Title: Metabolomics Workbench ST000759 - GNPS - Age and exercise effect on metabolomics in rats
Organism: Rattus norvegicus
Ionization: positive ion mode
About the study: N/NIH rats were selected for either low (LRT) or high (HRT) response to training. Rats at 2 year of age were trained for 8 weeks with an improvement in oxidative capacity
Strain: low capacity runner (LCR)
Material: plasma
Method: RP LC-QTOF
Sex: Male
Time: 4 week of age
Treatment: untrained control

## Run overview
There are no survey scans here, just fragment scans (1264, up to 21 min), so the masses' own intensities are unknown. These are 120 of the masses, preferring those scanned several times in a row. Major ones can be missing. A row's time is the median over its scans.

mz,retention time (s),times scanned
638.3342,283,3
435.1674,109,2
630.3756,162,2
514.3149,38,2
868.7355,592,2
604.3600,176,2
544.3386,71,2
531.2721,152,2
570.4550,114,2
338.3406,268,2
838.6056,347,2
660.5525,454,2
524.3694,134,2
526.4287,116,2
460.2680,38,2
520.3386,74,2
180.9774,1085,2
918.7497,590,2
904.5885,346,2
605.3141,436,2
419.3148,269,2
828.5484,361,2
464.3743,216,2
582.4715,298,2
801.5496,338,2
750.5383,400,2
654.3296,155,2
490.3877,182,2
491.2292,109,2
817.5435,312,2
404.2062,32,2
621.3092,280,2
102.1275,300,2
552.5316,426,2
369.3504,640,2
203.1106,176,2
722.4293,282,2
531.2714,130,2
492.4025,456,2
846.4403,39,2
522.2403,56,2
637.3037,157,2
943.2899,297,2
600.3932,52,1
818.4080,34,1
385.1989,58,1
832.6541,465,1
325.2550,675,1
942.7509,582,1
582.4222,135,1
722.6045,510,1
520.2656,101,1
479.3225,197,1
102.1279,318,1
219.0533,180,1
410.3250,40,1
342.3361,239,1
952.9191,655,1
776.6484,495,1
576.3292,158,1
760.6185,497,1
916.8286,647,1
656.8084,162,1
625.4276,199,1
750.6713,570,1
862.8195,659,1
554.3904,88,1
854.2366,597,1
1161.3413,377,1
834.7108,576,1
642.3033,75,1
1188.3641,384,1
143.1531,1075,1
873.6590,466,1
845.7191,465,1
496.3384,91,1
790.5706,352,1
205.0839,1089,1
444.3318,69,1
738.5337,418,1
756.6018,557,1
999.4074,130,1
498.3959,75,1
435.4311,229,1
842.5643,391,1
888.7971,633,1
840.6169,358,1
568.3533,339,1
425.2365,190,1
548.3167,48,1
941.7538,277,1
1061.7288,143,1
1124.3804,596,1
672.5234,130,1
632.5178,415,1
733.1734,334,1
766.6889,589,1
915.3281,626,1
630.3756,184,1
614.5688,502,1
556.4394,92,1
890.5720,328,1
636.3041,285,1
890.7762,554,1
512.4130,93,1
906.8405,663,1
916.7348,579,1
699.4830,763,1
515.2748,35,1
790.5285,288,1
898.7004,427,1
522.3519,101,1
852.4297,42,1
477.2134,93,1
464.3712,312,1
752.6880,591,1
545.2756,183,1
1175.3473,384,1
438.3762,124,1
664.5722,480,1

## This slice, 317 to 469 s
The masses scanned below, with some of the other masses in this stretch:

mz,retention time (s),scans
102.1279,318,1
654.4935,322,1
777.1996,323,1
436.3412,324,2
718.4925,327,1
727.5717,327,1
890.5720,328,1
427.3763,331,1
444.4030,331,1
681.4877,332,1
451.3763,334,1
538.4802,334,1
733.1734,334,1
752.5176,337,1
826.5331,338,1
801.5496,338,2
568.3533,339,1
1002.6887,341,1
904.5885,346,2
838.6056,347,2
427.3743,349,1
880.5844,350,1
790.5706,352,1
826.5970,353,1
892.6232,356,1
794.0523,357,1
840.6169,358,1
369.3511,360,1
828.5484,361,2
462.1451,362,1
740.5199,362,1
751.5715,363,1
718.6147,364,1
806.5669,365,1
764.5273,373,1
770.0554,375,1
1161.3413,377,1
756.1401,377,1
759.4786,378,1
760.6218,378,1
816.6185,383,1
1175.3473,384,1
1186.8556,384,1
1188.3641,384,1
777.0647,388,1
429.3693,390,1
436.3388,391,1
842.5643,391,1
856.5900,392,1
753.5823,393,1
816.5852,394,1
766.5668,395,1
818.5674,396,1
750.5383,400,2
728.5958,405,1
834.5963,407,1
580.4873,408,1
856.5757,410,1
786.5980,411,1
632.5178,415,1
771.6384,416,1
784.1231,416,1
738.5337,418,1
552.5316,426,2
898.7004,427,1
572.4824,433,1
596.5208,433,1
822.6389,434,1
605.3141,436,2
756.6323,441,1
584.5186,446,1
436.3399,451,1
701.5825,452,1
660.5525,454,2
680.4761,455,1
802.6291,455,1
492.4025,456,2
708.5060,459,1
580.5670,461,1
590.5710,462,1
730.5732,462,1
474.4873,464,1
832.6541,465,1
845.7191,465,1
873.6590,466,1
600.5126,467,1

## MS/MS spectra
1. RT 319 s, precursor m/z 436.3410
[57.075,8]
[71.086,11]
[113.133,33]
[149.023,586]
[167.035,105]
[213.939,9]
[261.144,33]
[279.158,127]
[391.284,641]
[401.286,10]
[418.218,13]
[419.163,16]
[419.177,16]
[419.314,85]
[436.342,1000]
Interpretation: C26H46NO4+; most likely C26H42O4 as [M+NH4]+. No structure assigned. Likely class: Benzene and substituted derivatives.
Annotated peaks:
  m/z 436.342 C26H46NO4+ precursor
  m/z 419.314 C26H43O4+
  m/z 391.284 C24H39O4+
  m/z 279.158 C16H23O4+
  m/z 167.035 C8H7O4+
  m/z 149.023 C8H5O3+
  m/z 113.133 C8H17+

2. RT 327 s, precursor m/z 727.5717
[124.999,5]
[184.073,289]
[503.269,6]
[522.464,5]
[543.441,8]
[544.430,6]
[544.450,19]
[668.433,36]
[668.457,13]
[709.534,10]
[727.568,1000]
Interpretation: Lipid: SM 36:3;O2 (C41H79N2O6P, [M+H]+).
Annotated peaks:
  m/z 727.568 C41H80N2O6P+ precursor
  m/z 544.450 C31H63NO4P+
  m/z 184.073 C5H15NO4P+

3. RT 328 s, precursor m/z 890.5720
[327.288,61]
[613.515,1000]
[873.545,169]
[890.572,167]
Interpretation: C46H85NO13P+; most likely C46H81O13P as [M+NH4]+. No structure assigned.
Annotated peaks:
  m/z 890.572 C46H85NO13P+ precursor
  m/z 873.545 C46H82O13P+
  m/z 327.288 C20H39O3+

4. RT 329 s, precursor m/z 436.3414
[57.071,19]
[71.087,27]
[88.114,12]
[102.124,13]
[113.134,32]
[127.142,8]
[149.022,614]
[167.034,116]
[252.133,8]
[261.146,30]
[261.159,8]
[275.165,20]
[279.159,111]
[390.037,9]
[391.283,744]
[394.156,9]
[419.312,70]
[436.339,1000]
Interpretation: C26H46NO4+; most likely C26H42O4 as [M+NH4]+. No structure assigned. Likely class: Benzene and substituted derivatives.
Annotated peaks:
  m/z 436.339 C26H46NO4+ precursor
  m/z 391.283 C24H39O4+
  m/z 279.159 C16H23O4+
  m/z 167.034 C8H7O4+
  m/z 149.022 C8H5O3+

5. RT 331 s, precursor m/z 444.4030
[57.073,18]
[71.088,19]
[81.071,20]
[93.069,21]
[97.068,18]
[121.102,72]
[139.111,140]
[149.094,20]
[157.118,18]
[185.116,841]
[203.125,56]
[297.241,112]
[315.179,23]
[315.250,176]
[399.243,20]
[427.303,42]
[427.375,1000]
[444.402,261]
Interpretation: Composition C26H54NO4+; not identified further. This ion alone may not settle the call.
Annotated peaks:
  m/z 444.402 C26H54NO4+ precursor
  m/z 427.375 C26H51O4+
  m/z 139.111 C9H15O+
  m/z 121.102 C9H13+

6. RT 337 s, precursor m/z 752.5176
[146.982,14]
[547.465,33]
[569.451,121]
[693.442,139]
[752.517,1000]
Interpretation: C40H76NNaO8P+; most likely C40H76NO8P as [M+Na]+. No structure assigned. Likely class: Glycerophospholipids.
Annotated peaks:
  m/z 752.517 C40H76NNaO8P+ precursor
  m/z 693.442 C37H67NaO8P+
  m/z 146.982 C2H5NaO4P+

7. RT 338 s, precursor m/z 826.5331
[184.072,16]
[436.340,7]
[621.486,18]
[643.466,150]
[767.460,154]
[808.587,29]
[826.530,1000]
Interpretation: C46H78NNaO8P+; most likely C46H78NO8P as [M+Na]+. No structure assigned. Likely class: Glycerophospholipids.
Annotated peaks:
  m/z 826.530 C46H78NNaO8P+ precursor
  m/z 767.460 C43H69NaO8P+

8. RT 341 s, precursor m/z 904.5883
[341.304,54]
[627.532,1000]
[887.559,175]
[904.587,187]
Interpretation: C47H87NO13P+; most likely C47H83O13P as [M+NH4]+. No structure assigned. Likely class: Glycerophospholipids.
Annotated peaks:
  m/z 904.587 C47H87NO13P+ precursor
  m/z 887.559 C47H84O13P+
  m/z 627.532 C41H71O4+
  m/z 341.304 C21H41O3+

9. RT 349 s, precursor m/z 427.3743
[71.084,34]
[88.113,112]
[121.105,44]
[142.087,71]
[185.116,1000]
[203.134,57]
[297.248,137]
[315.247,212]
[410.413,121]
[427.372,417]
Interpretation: C26H51O4+; most likely C26H50O4 as [M+H]+. No structure assigned. Likely class: Fatty Acyls.
Annotated peaks:
  m/z 185.116 C10H17O3+
Possible structures for C26H50O4 [M+H]+ (probability):
  bis (2ethylhexyl) sebacate, CCCCC(CC)COC(=O)CCCCCCCCC(=O)OCC(CC)CCCC (0.17)
  Dioctyl sebacate, CCCCCCCCOC(=O)CCCCCCCCC(=O)OCCCCCCCC (0.06)
  none of these (0.77)

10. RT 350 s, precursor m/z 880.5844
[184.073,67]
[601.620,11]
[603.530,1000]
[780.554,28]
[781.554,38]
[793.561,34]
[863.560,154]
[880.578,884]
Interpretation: Fragments are those of a phosphatidylinositol. Mass fits PI 36:2, C45H83O13P, as [M+NH4]+. Sum composition; the individual chains are not resolved.
Annotated peaks:
  m/z 863.560 C45H84O13P+

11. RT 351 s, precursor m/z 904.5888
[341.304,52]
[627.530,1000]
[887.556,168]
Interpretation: C47H87NO13P+; most likely C47H83O13P as [M+NH4]+. No structure assigned.
Annotated peaks:
  m/z 341.304 C21H41O3+

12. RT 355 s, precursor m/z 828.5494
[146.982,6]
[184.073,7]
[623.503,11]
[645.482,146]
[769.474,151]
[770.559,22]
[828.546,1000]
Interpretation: C46H80NNaO8P+; most likely C46H80NO8P as [M+Na]+. No structure assigned.
Annotated peaks:
  m/z 828.546 C46H80NNaO8P+ precursor
  m/z 769.474 C43H71NaO8P+

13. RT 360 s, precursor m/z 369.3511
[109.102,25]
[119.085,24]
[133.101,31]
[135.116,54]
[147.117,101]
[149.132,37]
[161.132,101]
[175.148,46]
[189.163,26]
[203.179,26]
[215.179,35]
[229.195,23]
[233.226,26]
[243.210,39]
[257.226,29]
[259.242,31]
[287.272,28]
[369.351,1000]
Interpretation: Composition C27H45+; not identified further. Likely class: Steroids and steroid derivatives.
Annotated peaks:
  m/z 369.351 C27H45+ precursor
  m/z 287.272 C21H35+
  m/z 259.242 C19H31+
  m/z 257.226 C19H29+
  m/z 243.210 C18H27+
  m/z 233.226 C17H29+
  m/z 229.195 C17H25+
  m/z 215.179 C16H23+
  m/z 203.179 C15H23+
  m/z 189.163 C14H21+
  m/z 175.148 C13H19+
  m/z 161.132 C12H17+
  m/z 149.132 C11H17+
  m/z 147.117 C11H15+
  m/z 135.116 C10H15+
  m/z 133.101 C10H13+
  m/z 119.085 C9H11+
  m/z 109.102 C8H13+

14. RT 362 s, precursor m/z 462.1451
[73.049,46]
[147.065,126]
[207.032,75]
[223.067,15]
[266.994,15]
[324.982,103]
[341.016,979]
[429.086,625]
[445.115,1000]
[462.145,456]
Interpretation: Likely siloxane background ion.

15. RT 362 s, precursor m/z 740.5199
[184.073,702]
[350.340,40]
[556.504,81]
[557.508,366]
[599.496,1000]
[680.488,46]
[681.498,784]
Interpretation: Composition C41H75NO8P+; not identified further. Likely class: Glycerophospholipids.
Annotated peaks:
  m/z 557.508 C34H70O3P+
  m/z 350.340 C23H44NO+
  m/z 184.073 C5H15NO4P+

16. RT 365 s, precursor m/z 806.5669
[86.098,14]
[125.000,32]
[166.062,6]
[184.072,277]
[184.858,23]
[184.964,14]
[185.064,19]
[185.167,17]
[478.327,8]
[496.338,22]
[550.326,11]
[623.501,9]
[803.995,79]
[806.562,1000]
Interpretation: Elutes with scan 12, and the two masses fit one molecule, C46H80NO8P, as [M+Na]+ there and [M+H]+ here. phosphatidylcholine; PC 38:6; C46H80NO8P; [M+H]+. Only the total of carbons and double bonds is known.
Annotated peaks:
  m/z 806.562 C46H81NO8P+ precursor
  m/z 496.338 C24H51NO7P+
  m/z 184.072 C5H15NO4P+
  m/z 125.000 C2H6O4P+

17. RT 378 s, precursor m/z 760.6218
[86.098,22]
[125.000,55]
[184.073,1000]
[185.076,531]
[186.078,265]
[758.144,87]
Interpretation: ether phosphatidylcholine; PC O-35:1; C43H86NO7P; [M+H]+.
Annotated peaks:
  m/z 184.073 C5H15NO4P+
  m/z 125.000 C2H6O4P+

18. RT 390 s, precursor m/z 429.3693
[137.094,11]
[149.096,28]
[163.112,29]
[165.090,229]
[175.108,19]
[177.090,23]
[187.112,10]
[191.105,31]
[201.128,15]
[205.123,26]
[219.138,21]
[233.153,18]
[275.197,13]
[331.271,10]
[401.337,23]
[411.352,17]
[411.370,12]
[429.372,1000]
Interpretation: C29H49O2+; most likely C29H48O2 as [M+H]+. No structure assigned.
Annotated peaks:
  m/z 429.372 C29H49O2+ precursor
  m/z 233.153 C15H21O2+
  m/z 219.138 C14H19O2+
  m/z 205.123 C13H17O2+
  m/z 201.128 C14H17O+
  m/z 191.105 C12H15O2+
  m/z 187.112 C13H15O+
  m/z 177.090 C11H13O2+
  m/z 165.090 C10H13O2+
  m/z 163.112 C11H15O+
  m/z 149.096 C10H13O+

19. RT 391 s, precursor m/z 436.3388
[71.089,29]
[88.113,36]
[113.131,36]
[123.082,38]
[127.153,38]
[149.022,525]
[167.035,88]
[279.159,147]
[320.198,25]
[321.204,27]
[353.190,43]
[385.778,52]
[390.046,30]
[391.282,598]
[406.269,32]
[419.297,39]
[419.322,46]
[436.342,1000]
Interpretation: C26H46NO4+; most likely C26H42O4 as [M+NH4]+. No structure assigned.
Annotated peaks:
  m/z 436.342 C26H46NO4+ precursor
  m/z 391.282 C24H39O4+
  m/z 321.204 C19H29O4+
  m/z 279.159 C16H23O4+
  m/z 167.035 C8H7O4+
  m/z 149.022 C8H5O3+

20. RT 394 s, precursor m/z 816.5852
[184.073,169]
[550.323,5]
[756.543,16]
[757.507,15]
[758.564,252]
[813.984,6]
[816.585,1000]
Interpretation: [M+H]+ of PC O-40:8, C48H82NO7P (rule-based lipid annotation).
Annotated peaks:
  m/z 816.585 C48H83NO7P+ precursor
  m/z 758.564 C46H79O6P+•
  m/z 184.073 C5H15NO4P+

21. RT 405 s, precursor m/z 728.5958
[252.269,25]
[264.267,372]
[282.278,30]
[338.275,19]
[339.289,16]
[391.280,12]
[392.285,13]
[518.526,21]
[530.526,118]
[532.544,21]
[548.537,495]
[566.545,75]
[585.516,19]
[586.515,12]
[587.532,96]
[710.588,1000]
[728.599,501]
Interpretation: C42H82NO8+; most likely C42H81NO8 as [M+H]+. No structure assigned. Likely class: Sphingolipids.
Annotated peaks:
  m/z 728.599 C42H82NO8+ precursor
  m/z 710.588 C42H80NO7+
  m/z 548.537 C36H70NO2+
  m/z 530.526 C36H68NO+
  m/z 264.267 C18H34N+

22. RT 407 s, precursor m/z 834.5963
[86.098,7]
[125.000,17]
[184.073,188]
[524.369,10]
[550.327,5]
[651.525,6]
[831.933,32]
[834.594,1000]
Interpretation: Lipid: PC 40:6 (C48H84NO8P, [M+H]+). Only the total of carbons and double bonds is known.
Annotated peaks:
  m/z 834.594 C48H85NO8P+ precursor
  m/z 524.369 C26H55NO7P+
  m/z 184.073 C5H15NO4P+
  m/z 125.000 C2H6O4P+

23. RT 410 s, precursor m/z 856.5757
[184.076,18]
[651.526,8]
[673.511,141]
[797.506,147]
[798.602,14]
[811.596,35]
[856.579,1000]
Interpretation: Comes out with scan 22, and together they fit one molecule, C48H84NO8P, as [M+H]+ there and [M+Na]+ here. So this ion is probably C48H84NNaO8P+.
Annotated peaks:
  m/z 856.579 C48H84NNaO8P+ precursor
  m/z 797.506 C45H75NaO8P+
  m/z 184.076 C12H10NO+

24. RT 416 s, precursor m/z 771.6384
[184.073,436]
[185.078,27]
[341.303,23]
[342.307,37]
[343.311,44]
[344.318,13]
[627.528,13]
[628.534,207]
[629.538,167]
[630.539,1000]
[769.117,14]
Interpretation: A weak lead: SM 39:2;O2, C44H87N2O6P, [M+H]+.
Annotated peaks:
  m/z 184.073 C5H15NO4P+

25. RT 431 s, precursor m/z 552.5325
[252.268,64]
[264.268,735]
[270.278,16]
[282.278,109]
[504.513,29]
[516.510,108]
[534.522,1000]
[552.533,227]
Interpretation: Fragments are those of a ceramide. Mass fits Cer 18:1;O2/17:0, C35H69NO3, as [M+H]+. Double-bond positions are not determined.
Annotated peaks:
  m/z 552.533 C35H70NO3+ precursor
  m/z 534.522 C35H68NO2+
  m/z 282.278 C18H36NO+
  m/z 264.268 C18H34N+
  m/z 252.268 C17H34N+

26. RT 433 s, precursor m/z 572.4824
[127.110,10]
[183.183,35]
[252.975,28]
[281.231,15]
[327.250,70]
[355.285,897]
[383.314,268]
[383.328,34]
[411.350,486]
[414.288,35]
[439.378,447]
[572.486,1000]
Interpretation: C33H66NO6+; most likely C33H62O6 as [M+NH4]+. No structure assigned. Likely class: Glycerolipids.
Annotated peaks:
  m/z 572.486 C33H66NO6+ precursor
  m/z 439.378 C27H51O4+
  m/z 411.350 C25H47O4+
  m/z 383.314 C23H43O4+
  m/z 355.285 C21H39O4+

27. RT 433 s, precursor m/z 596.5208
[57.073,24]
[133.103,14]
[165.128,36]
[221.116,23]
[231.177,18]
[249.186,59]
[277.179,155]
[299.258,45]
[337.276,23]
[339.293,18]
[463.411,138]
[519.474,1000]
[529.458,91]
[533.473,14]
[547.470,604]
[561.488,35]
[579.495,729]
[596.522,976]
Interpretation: Tentative composition C36H70NO5+.
Annotated peaks:
  m/z 596.522 C36H70NO5+ precursor
  m/z 579.495 C36H67O5+
  m/z 547.470 C35H63O4+
  m/z 529.458 C35H61O3+
  m/z 519.474 C34H63O3+
  m/z 463.411 C30H55O3+
  m/z 299.258 C18H35O3+
  m/z 277.179 C17H25O3+
  m/z 249.186 C16H25O2+

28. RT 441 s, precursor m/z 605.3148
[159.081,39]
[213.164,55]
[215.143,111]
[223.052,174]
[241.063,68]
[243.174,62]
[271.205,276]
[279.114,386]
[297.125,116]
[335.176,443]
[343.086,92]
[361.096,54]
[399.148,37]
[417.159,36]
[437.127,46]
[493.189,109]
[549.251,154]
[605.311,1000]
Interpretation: Tentative: Bis (2,4-di-tert-butylphenyl) pentaerythritol diphosphite (C33H50O6P2, [M+H]+), c1(C(C)(C)C)ccc(OP2OCC3(CO2)COP(Oc2ccc(C(C)(C)C)cc2C(C)(C)C)OC3)c(C(C)(C)C)c1, or a close isomer.
Annotated peaks:
  m/z 605.311 C33H51O6P2+ precursor
  m/z 271.205 C19H27O+
  m/z 243.174 C17H23O+
  m/z 223.052 C11H12O3P+
  m/z 215.143 C15H19O+
  m/z 213.164 C16H21+
  m/z 159.081 C11H11O+

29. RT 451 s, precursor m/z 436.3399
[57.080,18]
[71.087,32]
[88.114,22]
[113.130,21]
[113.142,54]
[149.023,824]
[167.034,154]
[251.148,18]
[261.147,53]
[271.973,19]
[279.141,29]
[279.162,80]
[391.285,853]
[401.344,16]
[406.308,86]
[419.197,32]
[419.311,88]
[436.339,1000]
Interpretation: C26H46NO4+; most likely C26H42O4 as [M+NH4]+. No structure assigned.
Annotated peaks:
  m/z 436.339 C26H46NO4+ precursor
  m/z 406.308 C25H42O4+•
  m/z 391.285 C24H39O4+
  m/z 167.034 C8H7O4+
  m/z 149.023 C8H5O3+

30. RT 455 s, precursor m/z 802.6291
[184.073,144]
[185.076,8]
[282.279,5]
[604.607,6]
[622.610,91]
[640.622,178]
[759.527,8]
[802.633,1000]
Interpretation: [M+H]+ of PC 37:1, C45H88NO8P (rule-based lipid annotation). Sum composition; the individual chains are not resolved.
Annotated peaks:
  m/z 802.633 C45H89NO8P+ precursor
  m/z 640.622 C40H82NO4+
  m/z 622.610 C40H80NO3+
  m/z 184.073 C5H15NO4P+

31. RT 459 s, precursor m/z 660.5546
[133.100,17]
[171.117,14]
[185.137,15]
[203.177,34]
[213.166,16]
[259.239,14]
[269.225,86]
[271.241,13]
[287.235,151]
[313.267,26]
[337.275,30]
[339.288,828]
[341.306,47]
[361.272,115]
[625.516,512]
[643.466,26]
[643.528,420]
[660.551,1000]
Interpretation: C41H74NO5+; most likely C41H70O5 as [M+NH4]+. No structure assigned. Likely class: Glycerolipids.
Annotated peaks:
  m/z 660.551 C41H74NO5+ precursor
  m/z 643.528 C41H71O5+
  m/z 625.516 C41H69O4+
  m/z 361.272 C23H37O3+
  m/z 341.306 C21H41O3+
  m/z 339.288 C21H39O3+
  m/z 269.225 C20H29+

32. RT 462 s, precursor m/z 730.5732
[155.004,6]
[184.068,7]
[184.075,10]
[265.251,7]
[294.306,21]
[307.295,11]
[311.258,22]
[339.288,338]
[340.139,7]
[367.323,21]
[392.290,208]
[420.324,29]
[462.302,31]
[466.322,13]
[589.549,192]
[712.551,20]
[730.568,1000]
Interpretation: C41H80NO7P, [M+H]+: PE O-36:2 or an isomer (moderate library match). Sum composition; the individual chains are not resolved. (ether phosphatidylethanolamine).
Annotated peaks:
  m/z 730.568 C41H81NO7P+ precursor
  m/z 392.290 C20H43NO4P+
  m/z 339.288 C21H39O3+
  m/z 265.251 C18H33O+

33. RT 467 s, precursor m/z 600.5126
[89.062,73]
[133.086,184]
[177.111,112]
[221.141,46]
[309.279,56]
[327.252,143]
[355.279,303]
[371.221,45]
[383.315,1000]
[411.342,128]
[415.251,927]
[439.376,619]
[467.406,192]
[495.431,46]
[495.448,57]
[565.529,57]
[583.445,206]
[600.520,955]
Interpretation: Tentative composition C35H70NO6+.
Annotated peaks:
  m/z 600.520 C35H70NO6+ precursor
  m/z 439.376 C27H51O4+
  m/z 383.315 C23H43O4+
  m/z 327.252 C19H35O4+
  m/z 309.279 C20H37O2+

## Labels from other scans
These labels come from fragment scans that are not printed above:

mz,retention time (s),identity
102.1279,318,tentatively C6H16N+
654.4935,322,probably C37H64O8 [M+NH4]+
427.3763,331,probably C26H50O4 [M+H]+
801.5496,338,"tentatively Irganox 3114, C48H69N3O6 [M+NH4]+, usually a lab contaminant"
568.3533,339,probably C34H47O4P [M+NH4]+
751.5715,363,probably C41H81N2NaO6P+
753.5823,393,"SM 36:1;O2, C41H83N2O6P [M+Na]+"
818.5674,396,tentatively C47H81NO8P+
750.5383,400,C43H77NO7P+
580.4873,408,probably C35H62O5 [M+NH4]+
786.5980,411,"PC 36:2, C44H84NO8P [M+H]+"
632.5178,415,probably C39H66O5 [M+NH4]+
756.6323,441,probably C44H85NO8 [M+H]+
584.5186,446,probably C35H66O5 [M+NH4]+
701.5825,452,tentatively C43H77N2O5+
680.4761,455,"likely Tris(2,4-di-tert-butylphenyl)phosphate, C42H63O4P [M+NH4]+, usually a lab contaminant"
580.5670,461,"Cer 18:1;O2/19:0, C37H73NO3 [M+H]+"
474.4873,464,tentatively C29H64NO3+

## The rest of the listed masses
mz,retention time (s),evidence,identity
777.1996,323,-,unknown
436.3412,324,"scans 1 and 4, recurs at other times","probably C26H42O4 [M+NH4]+ (perhaps background, or a peak's tail)"
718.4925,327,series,"probably an ethoxylated polymer, in a series 44.026 Da apart in neutral mass"
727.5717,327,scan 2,"SM 36:3;O2, C41H79N2O6P [M+H]+"
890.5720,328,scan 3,probably C46H81O13P [M+NH4]+
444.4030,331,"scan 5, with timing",probably [M+NH4]+ of the molecule that gives 427.3763 (C26H50O4)
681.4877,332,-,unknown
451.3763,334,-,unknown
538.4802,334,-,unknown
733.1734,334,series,"probably an ethoxylated polymer, in a series 44.026 Da apart in neutral mass"
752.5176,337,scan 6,probably C40H76NO8P [M+Na]+
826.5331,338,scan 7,probably C46H78NO8P [M+Na]+
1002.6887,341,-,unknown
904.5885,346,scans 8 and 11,probably C47H83O13P [M+NH4]+
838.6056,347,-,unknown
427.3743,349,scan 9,probably C26H50O4 [M+H]+
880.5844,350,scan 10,"PI 36:2, C45H83O13P [M+NH4]+"
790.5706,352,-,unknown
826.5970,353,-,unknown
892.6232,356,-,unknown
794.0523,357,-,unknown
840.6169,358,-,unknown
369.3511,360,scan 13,C27H45+
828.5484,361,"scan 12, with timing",probably [M+Na]+ of the molecule that gives 806.5669 (PC 38:6)
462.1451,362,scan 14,probably a siloxane background ion
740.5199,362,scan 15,C41H75NO8P+
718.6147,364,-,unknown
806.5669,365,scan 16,"PC 38:6, C46H80NO8P [M+H]+"
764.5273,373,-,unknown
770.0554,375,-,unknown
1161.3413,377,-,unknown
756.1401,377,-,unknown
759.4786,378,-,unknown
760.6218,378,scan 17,"PC O-35:1, C43H86NO7P [M+H]+"
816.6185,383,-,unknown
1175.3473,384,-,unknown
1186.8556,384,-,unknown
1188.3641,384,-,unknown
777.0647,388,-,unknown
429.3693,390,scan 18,probably C29H48O2 [M+H]+
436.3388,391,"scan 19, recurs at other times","probably C26H42O4 [M+NH4]+ (perhaps background, or a peak's tail)"
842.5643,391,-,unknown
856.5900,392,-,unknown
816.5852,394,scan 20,"PC O-40:8, C48H82NO7P [M+H]+"
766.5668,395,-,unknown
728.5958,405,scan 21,probably C42H81NO8 [M+H]+
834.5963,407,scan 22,"PC 40:6, C48H84NO8P [M+H]+"
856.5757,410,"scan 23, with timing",probably [M+Na]+ of the molecule that gives 834.5963 (PC 40:6)
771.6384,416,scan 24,"tentatively SM 39:2;O2, C44H87N2O6P [M+H]+"
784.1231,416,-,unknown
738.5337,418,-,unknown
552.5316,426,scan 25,"Cer 18:1;O2/17:0, C35H69NO3 [M+H]+"
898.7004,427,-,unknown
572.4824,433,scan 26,probably C33H62O6 [M+NH4]+
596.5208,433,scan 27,tentatively C36H70NO5+
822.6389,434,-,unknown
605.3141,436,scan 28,"tentatively Bis (2,4-di-tert-butylphenyl) pentaerythritol diphosphite or an isomer, C33H50O6P2 [M+H]+, usually a lab contaminant"
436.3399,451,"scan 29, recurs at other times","probably C26H42O4 [M+NH4]+ (perhaps background, or a peak's tail)"
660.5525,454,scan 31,probably C41H70O5 [M+NH4]+
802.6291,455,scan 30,"PC 37:1, C45H88NO8P [M+H]+"
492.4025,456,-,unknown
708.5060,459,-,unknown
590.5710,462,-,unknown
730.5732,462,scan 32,"tentatively PE O-36:2 or an isomer, C41H80NO7P [M+H]+"
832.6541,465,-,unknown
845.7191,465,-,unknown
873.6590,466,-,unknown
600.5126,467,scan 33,tentatively C35H70NO6+

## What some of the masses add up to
- At 331 s, 2 masses probably come from one molecule, C26H50O4: 427.3763 [M+H]+ and 444.4030 [M+NH4]+.
- At 365 s, 2 masses probably come from one molecule, PC 38:6 (C46H80NO8P): 806.5669 [M+H]+ and 828.5484 [M+Na]+.
- At 407 s, 2 masses probably come from one molecule, PC 40:6 (C48H84NO8P): 834.5963 [M+H]+ and 856.5757 [M+Na]+.